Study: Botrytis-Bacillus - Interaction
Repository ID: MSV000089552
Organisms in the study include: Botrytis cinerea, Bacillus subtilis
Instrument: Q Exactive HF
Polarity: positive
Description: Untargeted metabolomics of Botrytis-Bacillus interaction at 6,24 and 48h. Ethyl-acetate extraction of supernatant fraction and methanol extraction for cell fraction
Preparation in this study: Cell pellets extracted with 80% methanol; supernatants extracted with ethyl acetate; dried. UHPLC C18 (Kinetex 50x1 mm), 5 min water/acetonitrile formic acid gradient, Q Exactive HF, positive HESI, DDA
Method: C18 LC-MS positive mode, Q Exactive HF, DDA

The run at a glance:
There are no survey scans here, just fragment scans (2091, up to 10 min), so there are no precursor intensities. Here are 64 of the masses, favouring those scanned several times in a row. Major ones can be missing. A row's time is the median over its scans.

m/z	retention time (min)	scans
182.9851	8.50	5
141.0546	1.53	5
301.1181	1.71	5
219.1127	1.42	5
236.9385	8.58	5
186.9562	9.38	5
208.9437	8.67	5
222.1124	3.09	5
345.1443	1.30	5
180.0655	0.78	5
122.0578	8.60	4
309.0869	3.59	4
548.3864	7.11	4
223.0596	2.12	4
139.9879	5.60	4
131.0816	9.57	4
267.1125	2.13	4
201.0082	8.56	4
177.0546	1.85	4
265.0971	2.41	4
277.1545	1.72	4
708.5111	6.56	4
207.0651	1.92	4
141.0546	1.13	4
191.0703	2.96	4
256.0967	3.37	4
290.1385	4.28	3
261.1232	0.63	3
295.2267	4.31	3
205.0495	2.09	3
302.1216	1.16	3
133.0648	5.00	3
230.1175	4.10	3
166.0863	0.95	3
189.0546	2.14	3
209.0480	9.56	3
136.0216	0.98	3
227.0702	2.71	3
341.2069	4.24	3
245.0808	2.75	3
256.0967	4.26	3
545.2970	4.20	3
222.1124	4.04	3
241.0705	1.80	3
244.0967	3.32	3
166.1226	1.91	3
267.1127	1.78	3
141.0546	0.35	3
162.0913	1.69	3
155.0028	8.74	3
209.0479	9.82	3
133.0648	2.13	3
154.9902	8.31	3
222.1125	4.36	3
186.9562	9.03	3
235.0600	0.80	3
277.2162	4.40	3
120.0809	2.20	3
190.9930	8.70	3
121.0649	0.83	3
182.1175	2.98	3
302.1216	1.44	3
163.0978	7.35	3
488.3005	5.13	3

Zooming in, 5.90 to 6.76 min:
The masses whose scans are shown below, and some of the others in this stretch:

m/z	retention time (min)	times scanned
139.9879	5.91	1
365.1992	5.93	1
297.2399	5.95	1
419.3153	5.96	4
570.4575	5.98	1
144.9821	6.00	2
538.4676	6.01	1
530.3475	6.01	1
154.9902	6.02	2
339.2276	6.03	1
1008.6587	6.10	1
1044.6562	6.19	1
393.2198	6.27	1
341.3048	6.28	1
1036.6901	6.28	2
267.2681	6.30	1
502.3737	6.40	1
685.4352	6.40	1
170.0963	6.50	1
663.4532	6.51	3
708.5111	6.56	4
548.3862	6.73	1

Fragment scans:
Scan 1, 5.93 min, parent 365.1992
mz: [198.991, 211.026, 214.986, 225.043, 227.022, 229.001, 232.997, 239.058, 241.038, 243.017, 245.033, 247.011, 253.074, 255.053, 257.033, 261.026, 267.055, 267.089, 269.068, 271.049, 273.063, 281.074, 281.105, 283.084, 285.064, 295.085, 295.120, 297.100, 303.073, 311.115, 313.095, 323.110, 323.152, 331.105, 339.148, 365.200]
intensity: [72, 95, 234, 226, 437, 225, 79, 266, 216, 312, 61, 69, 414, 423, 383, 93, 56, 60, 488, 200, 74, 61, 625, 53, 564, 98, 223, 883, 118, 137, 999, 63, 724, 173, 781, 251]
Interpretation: Likely iron adduct ion: FeC16H37O5+.

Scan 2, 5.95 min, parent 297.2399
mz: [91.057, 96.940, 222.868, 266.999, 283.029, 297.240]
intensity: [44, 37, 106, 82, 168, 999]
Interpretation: Reads as siloxane background ion. A better scan would help confirm this.

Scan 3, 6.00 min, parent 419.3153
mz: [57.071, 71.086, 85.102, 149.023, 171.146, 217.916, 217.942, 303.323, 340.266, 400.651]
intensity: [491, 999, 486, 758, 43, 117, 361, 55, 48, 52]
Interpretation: Likely formula C26H42O4 ([M+H]+, ion C26H43O4+). Likely class: Benzene and substituted derivatives.
Fragment ions: 57.071 = C4H9+ | 71.086 = C5H11+ | 85.102 = C6H13+ | 149.023 = C8H5O3+

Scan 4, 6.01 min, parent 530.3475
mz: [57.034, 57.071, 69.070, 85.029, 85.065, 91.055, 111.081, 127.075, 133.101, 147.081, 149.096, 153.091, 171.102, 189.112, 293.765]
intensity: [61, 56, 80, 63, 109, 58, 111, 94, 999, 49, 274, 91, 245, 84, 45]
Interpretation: Likely formula C31H44O6 ([M+NH4]+, ion C31H48NO6+). Likely class: Benzene and substituted derivatives.
Fragment ions: 57.034 = C3H5O+ | 57.071 = C4H9+ | 69.070 = C5H9+ | 85.029 = C4H5O2+ | 85.065 = C5H9O+ | 91.055 = C7H7+ | 111.081 = C7H11O+ | 127.075 = C7H11O2+ | 133.101 = C10H13+ | 147.081 = C10H11O+ | 149.096 = C10H13O+ | 153.091 = C9H13O2+ | 171.102 = C9H15O3+ | 189.112 = C9H17O4+

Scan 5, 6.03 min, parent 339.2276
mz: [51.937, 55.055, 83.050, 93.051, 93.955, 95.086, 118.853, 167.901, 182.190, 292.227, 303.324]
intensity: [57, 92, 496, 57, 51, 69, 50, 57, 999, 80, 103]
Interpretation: Tentative composition C18H31N2O4+.
Fragment ions: 55.055 = C4H7+ | 83.050 = C5H7O+ | 95.086 = C7H11+ | 182.190 = C12H24N+

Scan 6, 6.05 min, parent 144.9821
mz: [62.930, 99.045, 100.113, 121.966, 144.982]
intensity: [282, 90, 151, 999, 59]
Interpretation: Reads as inorganic or metal-containing ion.

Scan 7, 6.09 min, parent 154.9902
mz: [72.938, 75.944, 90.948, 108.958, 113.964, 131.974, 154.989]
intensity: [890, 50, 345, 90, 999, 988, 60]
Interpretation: Reads as inorganic or metal-containing ion.

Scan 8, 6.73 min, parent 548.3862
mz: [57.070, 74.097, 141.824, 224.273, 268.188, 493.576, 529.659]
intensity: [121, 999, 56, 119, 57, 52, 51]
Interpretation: Fragments with one fitting formula: 74.097 C4H12N+, 57.070 C4H9+. No confident formula. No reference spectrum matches.

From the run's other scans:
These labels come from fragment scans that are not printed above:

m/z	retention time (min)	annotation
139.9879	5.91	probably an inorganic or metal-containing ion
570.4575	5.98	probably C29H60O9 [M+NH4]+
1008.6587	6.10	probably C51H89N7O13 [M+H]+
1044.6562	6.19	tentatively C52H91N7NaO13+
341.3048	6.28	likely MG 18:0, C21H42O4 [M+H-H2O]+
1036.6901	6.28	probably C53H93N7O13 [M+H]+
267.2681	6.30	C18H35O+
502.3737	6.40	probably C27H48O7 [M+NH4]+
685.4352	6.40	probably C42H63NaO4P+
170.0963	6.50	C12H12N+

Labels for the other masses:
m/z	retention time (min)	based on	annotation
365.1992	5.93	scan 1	probably an iron adduct ion
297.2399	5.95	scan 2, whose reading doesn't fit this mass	not assigned
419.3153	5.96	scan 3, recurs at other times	probably C26H42O4 [M+H]+ (perhaps background, or a peak's tail)
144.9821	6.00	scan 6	probably an inorganic or metal-containing ion
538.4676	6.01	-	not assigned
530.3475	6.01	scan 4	probably C31H44O6 [M+NH4]+
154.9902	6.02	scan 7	probably an inorganic or metal-containing ion
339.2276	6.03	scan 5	tentatively C18H31N2O4+
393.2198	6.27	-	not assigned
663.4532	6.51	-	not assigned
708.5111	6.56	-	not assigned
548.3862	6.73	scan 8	not assigned